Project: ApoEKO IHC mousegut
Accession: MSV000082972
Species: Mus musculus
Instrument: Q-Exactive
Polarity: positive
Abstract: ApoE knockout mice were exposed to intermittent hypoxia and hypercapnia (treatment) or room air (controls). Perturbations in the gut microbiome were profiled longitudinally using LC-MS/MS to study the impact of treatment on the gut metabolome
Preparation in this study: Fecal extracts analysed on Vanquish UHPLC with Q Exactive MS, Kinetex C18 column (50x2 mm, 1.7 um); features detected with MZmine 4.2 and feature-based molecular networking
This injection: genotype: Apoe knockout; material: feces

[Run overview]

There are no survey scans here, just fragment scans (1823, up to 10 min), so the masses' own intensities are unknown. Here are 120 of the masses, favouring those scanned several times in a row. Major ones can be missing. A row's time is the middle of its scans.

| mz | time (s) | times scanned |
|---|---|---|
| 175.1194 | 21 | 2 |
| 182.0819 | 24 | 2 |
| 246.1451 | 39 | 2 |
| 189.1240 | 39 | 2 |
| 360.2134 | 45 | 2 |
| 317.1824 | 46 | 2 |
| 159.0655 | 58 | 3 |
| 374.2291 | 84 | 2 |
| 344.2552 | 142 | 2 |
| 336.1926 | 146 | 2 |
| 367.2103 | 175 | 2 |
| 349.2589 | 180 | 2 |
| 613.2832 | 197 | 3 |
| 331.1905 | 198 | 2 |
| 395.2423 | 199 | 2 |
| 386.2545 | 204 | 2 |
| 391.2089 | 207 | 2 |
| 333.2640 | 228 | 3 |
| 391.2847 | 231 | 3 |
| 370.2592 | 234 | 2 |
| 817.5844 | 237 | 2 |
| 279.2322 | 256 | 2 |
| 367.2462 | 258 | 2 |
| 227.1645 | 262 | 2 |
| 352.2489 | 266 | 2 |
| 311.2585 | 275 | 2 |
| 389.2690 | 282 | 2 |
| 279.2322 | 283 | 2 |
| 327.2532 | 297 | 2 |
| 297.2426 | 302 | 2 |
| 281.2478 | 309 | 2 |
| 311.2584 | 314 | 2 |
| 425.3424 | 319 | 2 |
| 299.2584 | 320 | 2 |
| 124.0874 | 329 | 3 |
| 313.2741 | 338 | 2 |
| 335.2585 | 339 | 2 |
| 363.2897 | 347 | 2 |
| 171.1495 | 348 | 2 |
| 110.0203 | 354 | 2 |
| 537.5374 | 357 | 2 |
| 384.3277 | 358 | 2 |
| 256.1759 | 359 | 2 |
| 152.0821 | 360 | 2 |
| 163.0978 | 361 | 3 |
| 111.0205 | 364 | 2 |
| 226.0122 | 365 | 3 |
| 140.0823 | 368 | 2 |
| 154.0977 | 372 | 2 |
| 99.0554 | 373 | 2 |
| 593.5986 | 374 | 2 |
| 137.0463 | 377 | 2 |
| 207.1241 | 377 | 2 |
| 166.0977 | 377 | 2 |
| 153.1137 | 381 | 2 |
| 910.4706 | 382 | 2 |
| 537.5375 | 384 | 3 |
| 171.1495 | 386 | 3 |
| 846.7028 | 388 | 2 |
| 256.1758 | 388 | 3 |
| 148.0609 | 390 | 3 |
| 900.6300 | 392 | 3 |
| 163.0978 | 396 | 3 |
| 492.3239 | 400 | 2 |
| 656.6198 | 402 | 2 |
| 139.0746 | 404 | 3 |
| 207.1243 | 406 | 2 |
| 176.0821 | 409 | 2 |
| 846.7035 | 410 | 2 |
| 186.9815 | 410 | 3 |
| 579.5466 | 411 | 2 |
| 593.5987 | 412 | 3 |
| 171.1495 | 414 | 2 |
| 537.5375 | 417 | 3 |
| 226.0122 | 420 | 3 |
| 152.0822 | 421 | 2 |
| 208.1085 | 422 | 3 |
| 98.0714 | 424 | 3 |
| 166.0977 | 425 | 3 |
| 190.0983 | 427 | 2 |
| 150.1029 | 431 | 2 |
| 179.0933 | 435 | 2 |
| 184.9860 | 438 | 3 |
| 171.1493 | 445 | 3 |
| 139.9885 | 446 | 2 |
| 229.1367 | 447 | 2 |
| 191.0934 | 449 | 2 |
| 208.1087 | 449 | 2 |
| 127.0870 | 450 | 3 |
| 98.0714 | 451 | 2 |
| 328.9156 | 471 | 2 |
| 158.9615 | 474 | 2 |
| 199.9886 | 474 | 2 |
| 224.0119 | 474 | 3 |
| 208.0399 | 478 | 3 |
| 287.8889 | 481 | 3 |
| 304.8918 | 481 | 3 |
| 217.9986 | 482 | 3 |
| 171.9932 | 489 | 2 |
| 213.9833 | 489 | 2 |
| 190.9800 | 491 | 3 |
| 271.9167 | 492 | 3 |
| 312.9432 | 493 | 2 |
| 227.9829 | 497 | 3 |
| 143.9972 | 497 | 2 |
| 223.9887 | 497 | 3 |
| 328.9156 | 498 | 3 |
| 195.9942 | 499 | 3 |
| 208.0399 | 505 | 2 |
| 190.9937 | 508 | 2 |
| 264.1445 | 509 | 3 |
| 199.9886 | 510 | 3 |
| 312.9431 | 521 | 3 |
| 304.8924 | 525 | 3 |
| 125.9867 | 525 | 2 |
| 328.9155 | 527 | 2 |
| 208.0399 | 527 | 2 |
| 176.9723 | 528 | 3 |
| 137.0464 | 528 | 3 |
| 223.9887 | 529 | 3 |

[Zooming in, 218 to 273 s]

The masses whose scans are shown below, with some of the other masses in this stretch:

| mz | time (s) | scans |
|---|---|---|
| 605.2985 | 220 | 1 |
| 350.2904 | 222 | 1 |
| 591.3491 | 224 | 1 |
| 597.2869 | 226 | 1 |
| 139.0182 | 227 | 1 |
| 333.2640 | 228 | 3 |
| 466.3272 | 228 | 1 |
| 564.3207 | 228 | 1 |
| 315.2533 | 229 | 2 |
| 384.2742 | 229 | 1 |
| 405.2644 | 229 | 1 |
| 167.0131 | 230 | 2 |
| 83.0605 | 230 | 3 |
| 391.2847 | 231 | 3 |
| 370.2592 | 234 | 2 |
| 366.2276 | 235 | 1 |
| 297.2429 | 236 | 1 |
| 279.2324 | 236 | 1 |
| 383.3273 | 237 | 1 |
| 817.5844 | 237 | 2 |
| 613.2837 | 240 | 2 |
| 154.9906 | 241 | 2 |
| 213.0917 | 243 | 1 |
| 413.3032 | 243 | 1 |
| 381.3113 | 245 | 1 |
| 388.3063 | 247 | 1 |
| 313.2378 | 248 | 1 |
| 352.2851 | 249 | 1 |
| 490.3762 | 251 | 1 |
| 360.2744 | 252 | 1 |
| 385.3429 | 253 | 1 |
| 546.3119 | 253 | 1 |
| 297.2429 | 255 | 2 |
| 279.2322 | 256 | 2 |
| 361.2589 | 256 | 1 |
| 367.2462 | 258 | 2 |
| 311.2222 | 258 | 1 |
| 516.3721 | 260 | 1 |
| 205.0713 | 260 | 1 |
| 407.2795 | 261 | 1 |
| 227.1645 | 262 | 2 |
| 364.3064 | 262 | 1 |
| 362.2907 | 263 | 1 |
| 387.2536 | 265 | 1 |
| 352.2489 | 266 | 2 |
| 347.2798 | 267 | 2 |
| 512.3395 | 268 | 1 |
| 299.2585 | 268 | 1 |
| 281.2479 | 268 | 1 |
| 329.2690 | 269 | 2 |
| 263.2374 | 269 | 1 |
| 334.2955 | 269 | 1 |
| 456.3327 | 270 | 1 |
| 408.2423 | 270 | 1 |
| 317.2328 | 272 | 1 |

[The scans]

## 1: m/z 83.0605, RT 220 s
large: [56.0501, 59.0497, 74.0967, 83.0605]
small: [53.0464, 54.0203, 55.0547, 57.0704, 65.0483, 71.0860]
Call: Tentatively Fomepizole, Cc1cn[nH]c1 (C4H6N2, [M+H]+).

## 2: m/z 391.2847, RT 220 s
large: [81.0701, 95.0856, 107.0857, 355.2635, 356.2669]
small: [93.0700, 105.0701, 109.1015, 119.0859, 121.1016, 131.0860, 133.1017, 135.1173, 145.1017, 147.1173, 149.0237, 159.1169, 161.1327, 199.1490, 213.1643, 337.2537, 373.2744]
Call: Ion C24H39O4+, likely [M+H]+ of C24H38O4; structure open. Likely class: Steroids and steroid derivatives.
Chance of each structure for C24H38O4 [M+H]+: 0.15 3alpha,12beta-Dihydroxy-5beta-chol-9(11)-en-24-oic Acid, CC(CCC(=O)O)C1CCC2C3CCC4CC(O)CCC4(C)C3=CC(O)C12C | 0.08 3beta-Hydroxy-11-oxo-5beta-cholan-24-oic Acid, CC(CCC(=O)O)C1CCC2C3CCC4CC(O)CCC4(C)C3C(=O)CC12C | 0.06 3alpha,7beta-Dihydroxy-5beta-chol-22-en-24-oic Acid, CC(C=CC(=O)O)C1CCC2C3C(O)CC4CC(O)CCC4(C)C3CCC12C | 0.05 7beta-Hydroxy-12-oxo-5beta-cholan-24-oic Acid, CC(CCC(=O)O)C1CCC2C3C(O)CC4CCCCC4(C)C3CC(=O)C12C | 0.04 3beta,6beta-Dihydroxychol-4-en-24-oic Acid, CC(CCC(=O)O)C1CCC2C3CC(O)C4=CC(O)CCC4(C)C3CCC12C | 0.62 something else
Peaks: 81.0701: C6H9+ | 93.0700: C7H9+ | 95.0856: C7H11+ | 105.0701: C8H9+ | 107.0857: C8H11+ | 109.1015: C8H13+ | 119.0859: C9H11+ | 121.1016: C9H13+ | 131.0860: C10H11+ | 133.1017: C10H13+ | 135.1173: C10H15+ | 145.1017: C11H13+ | 147.1173: C11H15+ | 149.0237: C8H5O3+ | 159.1169: C12H15+ | 161.1327: C12H17+ | 199.1490: C15H19+ | 213.1643: C16H21+ | 337.2537: C24H33O+ (loss of 3 H2O) | 355.2635: C24H35O2+ (loss of 2 H2O) | 373.2744: C24H37O3+ (loss of H2O)

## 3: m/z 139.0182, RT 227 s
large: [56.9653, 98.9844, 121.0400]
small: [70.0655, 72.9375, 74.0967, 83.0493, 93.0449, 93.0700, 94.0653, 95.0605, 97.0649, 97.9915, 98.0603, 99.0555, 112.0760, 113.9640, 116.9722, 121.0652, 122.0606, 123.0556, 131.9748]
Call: No annotation.

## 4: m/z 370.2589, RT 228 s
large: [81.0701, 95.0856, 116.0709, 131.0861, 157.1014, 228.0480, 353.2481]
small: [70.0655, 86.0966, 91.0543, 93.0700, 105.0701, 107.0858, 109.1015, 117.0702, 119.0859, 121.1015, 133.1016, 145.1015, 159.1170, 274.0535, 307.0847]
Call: Best ion formula, uncertain: C20H36NO5+.
Peaks: 81.0701: C6H9+ | 91.0543: C7H7+ | 93.0700: C7H9+ | 95.0856: C7H11+ | 105.0701: C8H9+ | 107.0858: C8H11+ | 109.1015: C8H13+ | 117.0702: C9H9+ | 119.0859: C9H11+ | 121.1015: C9H13+ | 131.0861: C10H11+ | 133.1016: C10H13+ | 145.1015: C11H13+ | 157.1014: C12H13+ | 159.1170: C12H15+

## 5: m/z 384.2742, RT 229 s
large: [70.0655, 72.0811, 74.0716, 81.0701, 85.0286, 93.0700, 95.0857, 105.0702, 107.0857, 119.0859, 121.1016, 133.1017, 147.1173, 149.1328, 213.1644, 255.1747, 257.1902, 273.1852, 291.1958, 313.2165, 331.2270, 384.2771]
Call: Best ion formula, uncertain: C21H38NO5+.
Peaks: 81.0701: C6H9+ | 85.0286: C4H5O2+ | 93.0700: C7H9+ | 95.0857: C7H11+ | 105.0702: C8H9+ | 107.0857: C8H11+ | 119.0859: C9H11+ | 121.1016: C9H13+ | 133.1017: C10H13+ | 147.1173: C11H15+ | 149.1328: C11H17+ | 255.1747: C18H23O+ | 257.1902: C18H25O+ | 273.1852: C18H25O2+ | 291.1958: C18H27O3+ | 313.2165: C21H29O2+ | 331.2270: C21H31O3+ (loss of 2 H2O + NH3) | 384.2771: precursor

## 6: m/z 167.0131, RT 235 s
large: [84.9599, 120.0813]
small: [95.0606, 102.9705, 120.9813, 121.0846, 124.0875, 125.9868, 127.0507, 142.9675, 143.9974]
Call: Reads as calcium adduct ion (CaC5H7N2O2+). A better scan would help confirm this.

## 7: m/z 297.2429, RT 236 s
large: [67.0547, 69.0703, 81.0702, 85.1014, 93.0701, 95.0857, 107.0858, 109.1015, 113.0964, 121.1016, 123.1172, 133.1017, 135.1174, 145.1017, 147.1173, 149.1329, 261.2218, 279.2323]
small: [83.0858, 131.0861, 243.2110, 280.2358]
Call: Tentatively the lipid FA 18:1;O2 (C18H34O4, [M+H-H2O]+).
Peaks: 67.0547: C5H7+ | 69.0703: C5H9+ | 81.0702: C6H9+ | 83.0858: C6H11+ | 85.1014: C6H13+ | 93.0701: C7H9+ | 95.0857: C7H11+ | 107.0858: C8H11+ | 109.1015: C8H13+ | 113.0964: C7H13O+ | 121.1016: C9H13+ | 123.1172: C9H15+ | 131.0861: C10H11+ | 133.1017: C10H13+ | 135.1174: C10H15+ | 145.1017: C11H13+ | 147.1173: C11H15+ | 149.1329: C11H17+ | 243.2110: C18H27+ (loss of 3 H2O) | 261.2218: C18H29O+ (loss of 2 H2O) | 279.2323: C18H31O2+ (loss of H2O)

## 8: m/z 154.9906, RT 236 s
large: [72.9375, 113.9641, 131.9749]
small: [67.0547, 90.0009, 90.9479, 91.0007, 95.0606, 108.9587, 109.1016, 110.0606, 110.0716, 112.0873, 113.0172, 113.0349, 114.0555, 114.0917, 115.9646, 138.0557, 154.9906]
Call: Likely inorganic or metal-containing ion.

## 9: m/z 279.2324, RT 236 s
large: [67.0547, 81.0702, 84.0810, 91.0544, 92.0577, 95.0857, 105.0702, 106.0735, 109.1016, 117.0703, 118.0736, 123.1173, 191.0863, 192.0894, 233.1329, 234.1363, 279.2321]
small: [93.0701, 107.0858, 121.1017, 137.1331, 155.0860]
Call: Appears at about the same time as scan 7, and the two masses fit one molecule, C18H34O4, as [M+H-H2O]+ there and [M+H-2H2O]+ here. Going by this scan only: By mass alone: 137.1331 C10H17+, 123.1173 C9H15+, 121.1017 C9H13+, 109.1016 C8H13+, 107.0858 C8H11+, 105.0702 C8H9+, 95.0857 C7H11+, 93.0701 C7H9+, 91.0544 C7H7+, 81.0702 C6H9+, 67.0547 C5H7+. Commonly read as 91.0544 (benzyl or tropylium), though other structures fit.

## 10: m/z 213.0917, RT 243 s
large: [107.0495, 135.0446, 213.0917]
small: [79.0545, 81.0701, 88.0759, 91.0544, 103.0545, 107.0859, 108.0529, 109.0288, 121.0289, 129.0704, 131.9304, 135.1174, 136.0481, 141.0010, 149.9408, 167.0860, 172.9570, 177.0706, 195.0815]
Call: Tentatively Pinosylvin, Oc1cc(O)cc(C=Cc2ccccc2)c1 (C14H12O2, [M+H]+). Likely class: Stilbenes.
Chance of each structure for C14H12O2 [M+H]+: 0.60 Pinosylvin, Oc1cc(O)cc(C=Cc2ccccc2)c1 | 0.04 2-phenyl-2,3-dihydro-1-benzofuran-4-ol, Oc1cccc2c1CC(c1ccccc1)O2 | 0.36 something else
Peaks: 91.0544: C7H7+ | 103.0545: C8H7+ | 107.0495: C7H7O+ | 121.0289: C7H5O2+ (loss of C7H8) | 135.0446: C8H7O2+ (loss of C6H6) | 167.0860: C13H11+ (loss of CH2O2) | 195.0815: C14H11O+ (loss of H2O) | 213.0917: precursor

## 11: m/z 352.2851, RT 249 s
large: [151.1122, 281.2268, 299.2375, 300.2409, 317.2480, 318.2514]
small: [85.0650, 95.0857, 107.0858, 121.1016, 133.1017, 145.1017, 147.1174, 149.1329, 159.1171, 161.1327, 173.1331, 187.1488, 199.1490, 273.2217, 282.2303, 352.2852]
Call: Ion C21H38NO3+, likely [M+NH4]+ of C21H34O3; structure open. Likely class: Steroids and steroid derivatives.
Chance of each structure for C21H34O3 [M+NH4]+: 0.14 5alpha-pregnan-3alpha,11beta-diol-20-one, CC(=O)C1CCC2C3CCC4CC(O)CCC4(C)C3C(O)CC12C | 0.10 CC(=O)C1CCC2C3CC(O)C4CC(O)CCC4(C)C3CCC12C | 0.04 3alpha,12alpha-Dihydroxy-5beta-pregnan-20-one, CC(=O)C1CCC2C3CCC4CC(O)CCC4(C)C3CC(O)C12C | 0.04 CC(=O)C1(O)CCC2C3CCC4CC(O)CCC4(C)C3CCC21C | 0.68 something else
Peaks: 85.0650: C5H9O+ | 95.0857: C7H11+ | 107.0858: C8H11+ | 121.1016: C9H13+ | 133.1017: C10H13+ | 145.1017: C11H13+ | 147.1174: C11H15+ | 149.1329: C11H17+ | 151.1122: C10H15O+ | 159.1171: C12H15+ | 161.1327: C12H17+ | 173.1331: C13H17+ | 187.1488: C14H19+ | 273.2217: C19H29O+ | 281.2268: C21H29+ | 299.2375: C21H31O+ (loss of 2 H2O + NH3) | 317.2480: C21H33O2+ (loss of H2O + NH3) | 352.2852: precursor

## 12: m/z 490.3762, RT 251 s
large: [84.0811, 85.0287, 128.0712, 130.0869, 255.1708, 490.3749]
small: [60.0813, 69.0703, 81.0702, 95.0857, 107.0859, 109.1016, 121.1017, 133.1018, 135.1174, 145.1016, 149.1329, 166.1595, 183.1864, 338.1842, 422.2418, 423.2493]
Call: By mass alone: 166.1595 C11H20N+, 149.1329 C11H17+, 145.1016 C11H13+, 135.1174 C10H15+, 133.1018 C10H13+, 130.0869 C6H12NO2+, 128.0712 C6H10NO2+, 121.1017 C9H13+, 109.1016 C8H13+, 107.0859 C8H11+, 95.0857 C7H11+, 85.0287 C4H5O2+, 84.0811 C5H10N+, 81.0702 C6H9+, 69.0703 C5H9+, 60.0813 C3H10N+. Commonly read as 85.0287 (the acylcarnitine marker), 84.0811 (lysine or pipecolate immonium), though other structures fit.

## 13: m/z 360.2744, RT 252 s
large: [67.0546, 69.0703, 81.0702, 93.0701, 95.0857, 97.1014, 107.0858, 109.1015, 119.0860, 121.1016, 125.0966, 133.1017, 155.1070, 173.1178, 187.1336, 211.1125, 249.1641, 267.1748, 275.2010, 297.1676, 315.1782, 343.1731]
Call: Ion C19H38NO5+, likely [M+NH4]+ of C19H34O5; structure open.
Peaks: 67.0546: C5H7+ | 69.0703: C5H9+ | 81.0702: C6H9+ | 93.0701: C7H9+ | 95.0857: C7H11+ | 97.1014: C7H13+ | 107.0858: C8H11+ | 109.1015: C8H13+ | 119.0860: C9H11+ | 121.1016: C9H13+ | 125.0966: C8H13O+ | 133.1017: C10H13+ | 155.1070: C9H15O2+ | 173.1178: C9H17O3+ | 187.1336: C10H19O3+ | 275.2010: C18H27O2+

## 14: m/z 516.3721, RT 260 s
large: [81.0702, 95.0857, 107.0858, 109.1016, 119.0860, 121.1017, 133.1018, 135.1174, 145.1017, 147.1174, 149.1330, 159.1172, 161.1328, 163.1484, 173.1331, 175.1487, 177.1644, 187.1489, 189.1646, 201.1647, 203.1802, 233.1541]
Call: Formula candidates: C28H54NO5S+, score 0.66. Assuming C28H54NO5S+: assigned product ions: 233.1541 C15H21O2+, 203.1802 C15H23+, 201.1647 C15H21+, 189.1646 C14H21+, 187.1489 C14H19+, 177.1644 C13H21+, 175.1487 C13H19+, 173.1331 C13H17+, 163.1484 C12H19+, 161.1328 C12H17+, 159.1172 C12H15+, 149.1330 C11H17+, 147.1174 C11H15+, 145.1017 C11H13+, 135.1174 C10H15+, 133.1018 C10H13+, 121.1017 C9H13+, 119.0860 C9H11+, 109.1016 C8H13+, 107.0858 C8H11+, 95.0857 C7H11+, 81.0702 C6H9+.

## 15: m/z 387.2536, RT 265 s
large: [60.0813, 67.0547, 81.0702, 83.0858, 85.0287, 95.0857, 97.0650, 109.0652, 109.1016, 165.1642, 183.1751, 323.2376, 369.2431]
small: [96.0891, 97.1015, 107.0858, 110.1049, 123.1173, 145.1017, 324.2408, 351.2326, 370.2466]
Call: The ion is C24H35O4+. Likely class: Steroids and steroid derivatives.
Peaks: 67.0547: C5H7+ | 81.0702: C6H9+ | 83.0858: C6H11+ | 85.0287: C4H5O2+ | 95.0857: C7H11+ | 97.0650: C6H9O+ | 97.1015: C7H13+ | 107.0858: C8H11+ | 109.0652: C7H9O+ | 109.1016: C8H13+ | 123.1173: C9H15+ | 145.1017: C11H13+ | 165.1642: C12H21+ | 183.1751: C12H23O+ | 323.2376: C23H31O+ (loss of CH2O2 + H2O) | 351.2326: C24H31O2+ (loss of 2 H2O) | 369.2431: C24H33O3+ (loss of H2O)

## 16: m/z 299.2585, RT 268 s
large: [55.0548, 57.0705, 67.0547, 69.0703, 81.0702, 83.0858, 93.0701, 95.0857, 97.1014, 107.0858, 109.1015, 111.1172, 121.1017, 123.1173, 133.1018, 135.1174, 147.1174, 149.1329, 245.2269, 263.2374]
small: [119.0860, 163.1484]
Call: The ion is C18H35O3+.
Peaks: 55.0548: C4H7+ | 57.0705: C4H9+ | 67.0547: C5H7+ | 69.0703: C5H9+ | 81.0702: C6H9+ | 83.0858: C6H11+ | 93.0701: C7H9+ | 95.0857: C7H11+ | 97.1014: C7H13+ | 107.0858: C8H11+ | 109.1015: C8H13+ | 111.1172: C8H15+ | 119.0860: C9H11+ | 121.1017: C9H13+ | 123.1173: C9H15+ | 133.1018: C10H13+ | 135.1174: C10H15+ | 147.1174: C11H15+ | 149.1329: C11H17+ | 163.1484: C12H19+ | 245.2269: C18H29+ (loss of 3 H2O) | 263.2374: C18H31O+ (loss of 2 H2O)

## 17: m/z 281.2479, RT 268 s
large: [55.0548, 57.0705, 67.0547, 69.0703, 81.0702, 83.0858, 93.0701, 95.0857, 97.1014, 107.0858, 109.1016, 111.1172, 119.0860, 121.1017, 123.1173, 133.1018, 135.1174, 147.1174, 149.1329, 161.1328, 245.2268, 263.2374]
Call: The ion is C18H33O2+. Likely class: Fatty Acyls.
Peaks: 55.0548: C4H7+ | 57.0705: C4H9+ | 67.0547: C5H7+ | 69.0703: C5H9+ | 81.0702: C6H9+ | 83.0858: C6H11+ | 93.0701: C7H9+ | 95.0857: C7H11+ | 97.1014: C7H13+ | 107.0858: C8H11+ | 109.1016: C8H13+ | 111.1172: C8H15+ | 119.0860: C9H11+ | 121.1017: C9H13+ | 123.1173: C9H15+ | 133.1018: C10H13+ | 135.1174: C10H15+ | 147.1174: C11H15+ | 149.1329: C11H17+ | 245.2268: C18H29+ (loss of 2 H2O) | 263.2374: C18H31O+ (loss of H2O)

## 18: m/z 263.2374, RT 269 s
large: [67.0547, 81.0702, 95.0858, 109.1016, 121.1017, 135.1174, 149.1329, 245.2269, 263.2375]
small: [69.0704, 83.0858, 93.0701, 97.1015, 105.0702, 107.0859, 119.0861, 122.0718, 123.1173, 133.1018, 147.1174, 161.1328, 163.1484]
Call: The ion is C18H31O+. Likely class: Fatty Acyls.
Peaks: 67.0547: C5H7+ | 69.0704: C5H9+ | 81.0702: C6H9+ | 83.0858: C6H11+ | 93.0701: C7H9+ | 95.0858: C7H11+ | 97.1015: C7H13+ | 105.0702: C8H9+ | 107.0859: C8H11+ | 109.1016: C8H13+ | 119.0861: C9H11+ | 121.1017: C9H13+ | 123.1173: C9H15+ | 133.1018: C10H13+ | 135.1174: C10H15+ | 147.1174: C11H15+ | 149.1329: C11H17+ | 161.1328: C12H17+ | 163.1484: C12H19+ | 245.2269: C18H29+ (loss of H2O) | 263.2375: precursor

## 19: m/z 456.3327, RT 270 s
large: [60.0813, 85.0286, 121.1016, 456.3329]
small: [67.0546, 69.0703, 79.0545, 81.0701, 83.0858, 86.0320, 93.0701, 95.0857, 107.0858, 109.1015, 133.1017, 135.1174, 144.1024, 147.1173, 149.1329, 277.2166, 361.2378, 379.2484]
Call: CAR 18:2;O2, C25H45NO6, [M+H]+; acylcarnitine by its class-specific fragments. Only the carbons, unsaturation and extra oxygens of the chain are known.
Peaks: 60.0813: C3H10N+ | 67.0546: C5H7+ | 69.0703: C5H9+ | 79.0545: C6H7+ | 81.0701: C6H9+ | 83.0858: C6H11+ | 85.0286: C4H5O2+ | 93.0701: C7H9+ | 95.0857: C7H11+ | 107.0858: C8H11+ | 109.1015: C8H13+ | 121.1016: C9H13+ | 133.1017: C10H13+ | 135.1174: C10H15+ | 144.1024: C7H14NO2+ | 147.1173: C11H15+ | 149.1329: C11H17+ | 277.2166: C18H29O2+ | 361.2378: C22H33O4+ | 379.2484: C22H35O5+ | 456.3329: precursor

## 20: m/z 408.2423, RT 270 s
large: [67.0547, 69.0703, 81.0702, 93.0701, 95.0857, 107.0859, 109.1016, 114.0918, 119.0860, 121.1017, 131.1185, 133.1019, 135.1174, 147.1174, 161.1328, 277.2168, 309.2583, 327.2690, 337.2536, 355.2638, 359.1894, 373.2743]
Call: Best ion formula, uncertain: C19H38NO6S+.
Peaks: 67.0547: C5H7+ | 69.0703: C5H9+ | 81.0702: C6H9+ | 93.0701: C7H9+ | 95.0857: C7H11+ | 107.0859: C8H11+ | 109.1016: C8H13+ | 119.0860: C9H11+ | 121.1017: C9H13+ | 133.1019: C10H13+ | 135.1174: C10H15+ | 147.1174: C11H15+ | 161.1328: C12H17+ | 277.2168: C18H29O2+ | 359.1894: C18H31O5S+

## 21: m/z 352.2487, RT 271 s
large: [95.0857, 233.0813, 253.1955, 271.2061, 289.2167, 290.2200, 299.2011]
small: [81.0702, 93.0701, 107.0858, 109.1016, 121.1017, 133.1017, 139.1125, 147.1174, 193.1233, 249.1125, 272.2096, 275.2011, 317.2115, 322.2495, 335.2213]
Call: Ion C20H34NO4+, likely [M+NH4]+ of C20H30O4; structure open.
Peaks: 81.0702: C6H9+ | 93.0701: C7H9+ | 95.0857: C7H11+ | 107.0858: C8H11+ | 109.1016: C8H13+ | 121.1017: C9H13+ | 133.1017: C10H13+ | 139.1125: C9H15O+ | 147.1174: C11H15+ | 193.1233: C12H17O2+ | 253.1955: C19H25+ | 271.2061: C19H27O+ | 275.2011: C18H27O2+ (loss of C2H7NO2) | 289.2167: C19H29O2+ (loss of CH5NO2) | 299.2011: C20H27O2+ (loss of 2 H2O + NH3) | 317.2115: C20H29O3+ (loss of H2O + NH3) | 335.2213: C20H31O4+ (loss of NH3)

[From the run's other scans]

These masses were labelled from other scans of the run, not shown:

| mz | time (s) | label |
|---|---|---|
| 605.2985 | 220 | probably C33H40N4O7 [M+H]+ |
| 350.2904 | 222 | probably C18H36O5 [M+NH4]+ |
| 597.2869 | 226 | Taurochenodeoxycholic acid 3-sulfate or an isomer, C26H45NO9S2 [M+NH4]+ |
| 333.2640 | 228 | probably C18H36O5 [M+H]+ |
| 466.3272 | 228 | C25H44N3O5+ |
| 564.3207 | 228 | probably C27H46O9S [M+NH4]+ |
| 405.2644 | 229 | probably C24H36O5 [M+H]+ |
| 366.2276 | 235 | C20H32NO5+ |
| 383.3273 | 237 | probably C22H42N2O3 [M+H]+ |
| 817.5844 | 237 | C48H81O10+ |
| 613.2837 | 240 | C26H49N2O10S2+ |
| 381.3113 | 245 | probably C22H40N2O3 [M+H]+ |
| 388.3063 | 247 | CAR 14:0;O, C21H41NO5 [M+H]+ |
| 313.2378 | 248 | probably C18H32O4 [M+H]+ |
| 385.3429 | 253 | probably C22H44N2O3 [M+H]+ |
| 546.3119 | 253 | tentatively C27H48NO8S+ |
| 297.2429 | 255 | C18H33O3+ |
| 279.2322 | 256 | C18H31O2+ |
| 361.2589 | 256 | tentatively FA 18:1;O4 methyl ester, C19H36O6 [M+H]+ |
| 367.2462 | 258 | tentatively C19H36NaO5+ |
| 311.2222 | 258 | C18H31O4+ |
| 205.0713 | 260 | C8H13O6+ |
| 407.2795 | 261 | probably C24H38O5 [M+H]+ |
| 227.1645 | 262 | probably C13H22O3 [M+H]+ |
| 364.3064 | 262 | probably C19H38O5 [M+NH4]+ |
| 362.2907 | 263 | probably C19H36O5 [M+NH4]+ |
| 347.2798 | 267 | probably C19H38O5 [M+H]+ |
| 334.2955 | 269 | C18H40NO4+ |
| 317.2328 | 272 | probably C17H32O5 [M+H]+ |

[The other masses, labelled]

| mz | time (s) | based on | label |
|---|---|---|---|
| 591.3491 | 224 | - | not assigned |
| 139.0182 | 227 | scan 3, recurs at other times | not assigned (perhaps background, or a peak's tail) |
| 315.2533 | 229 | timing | probably [M+H-H2O]+ of the molecule that gives 333.2640 (C18H36O5) |
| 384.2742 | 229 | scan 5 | tentatively C21H38NO5+ |
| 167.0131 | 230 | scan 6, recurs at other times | probably a calcium adduct ion (perhaps background, or a peak's tail) |
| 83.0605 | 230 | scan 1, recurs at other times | tentatively Fomepizole, C4H6N2 [M+H]+ (perhaps background, or a peak's tail) |
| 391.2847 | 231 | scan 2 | probably C24H38O4 [M+H]+ |
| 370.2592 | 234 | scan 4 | tentatively C20H36NO5+ |
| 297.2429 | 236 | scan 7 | tentatively FA 18:1;O2, C18H34O4 [M+H-H2O]+ |
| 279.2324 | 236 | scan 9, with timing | probably [M+H-2H2O]+ of the molecule that gives 297.2429 (tentatively FA 18:1;O2) |
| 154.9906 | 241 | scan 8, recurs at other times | probably an inorganic or metal-containing ion (perhaps background, or a peak's tail) |
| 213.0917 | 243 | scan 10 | tentatively Pinosylvin, C14H12O2 [M+H]+ |
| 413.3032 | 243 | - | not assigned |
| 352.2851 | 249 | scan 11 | probably C21H34O3 [M+NH4]+ |
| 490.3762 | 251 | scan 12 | not assigned |
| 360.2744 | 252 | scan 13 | probably C19H34O5 [M+NH4]+ |
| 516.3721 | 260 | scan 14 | not assigned |
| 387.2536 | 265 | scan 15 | C24H35O4+ |
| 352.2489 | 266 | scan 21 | probably C20H30O4 [M+NH4]+ |
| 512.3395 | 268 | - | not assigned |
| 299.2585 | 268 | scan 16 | C18H35O3+ |
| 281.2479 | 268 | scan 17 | C18H33O2+ |
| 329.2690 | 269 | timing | probably [M+H-H2O]+ of the molecule that gives 347.2798 (C19H38O5) |
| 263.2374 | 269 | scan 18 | C18H31O+ |
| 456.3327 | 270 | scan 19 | CAR 18:2;O2, C25H45NO6 [M+H]+ |
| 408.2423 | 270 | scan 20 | tentatively C19H38NO6S+ |

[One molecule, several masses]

- At 228 s, 2 masses probably come from one molecule, C18H36O5: 333.2640 [M+H]+ and 315.2533 [M+H-H2O]+.
- At 236 s, 2 masses probably come from one molecule, tentatively FA 18:1;O2 (C18H34O4): 297.2429 [M+H-H2O]+ and 279.2324 [M+H-2H2O]+.
- At 267 s, 2 masses probably come from one molecule, C19H38O5: 347.2798 [M+H]+ and 329.2690 [M+H-H2O]+.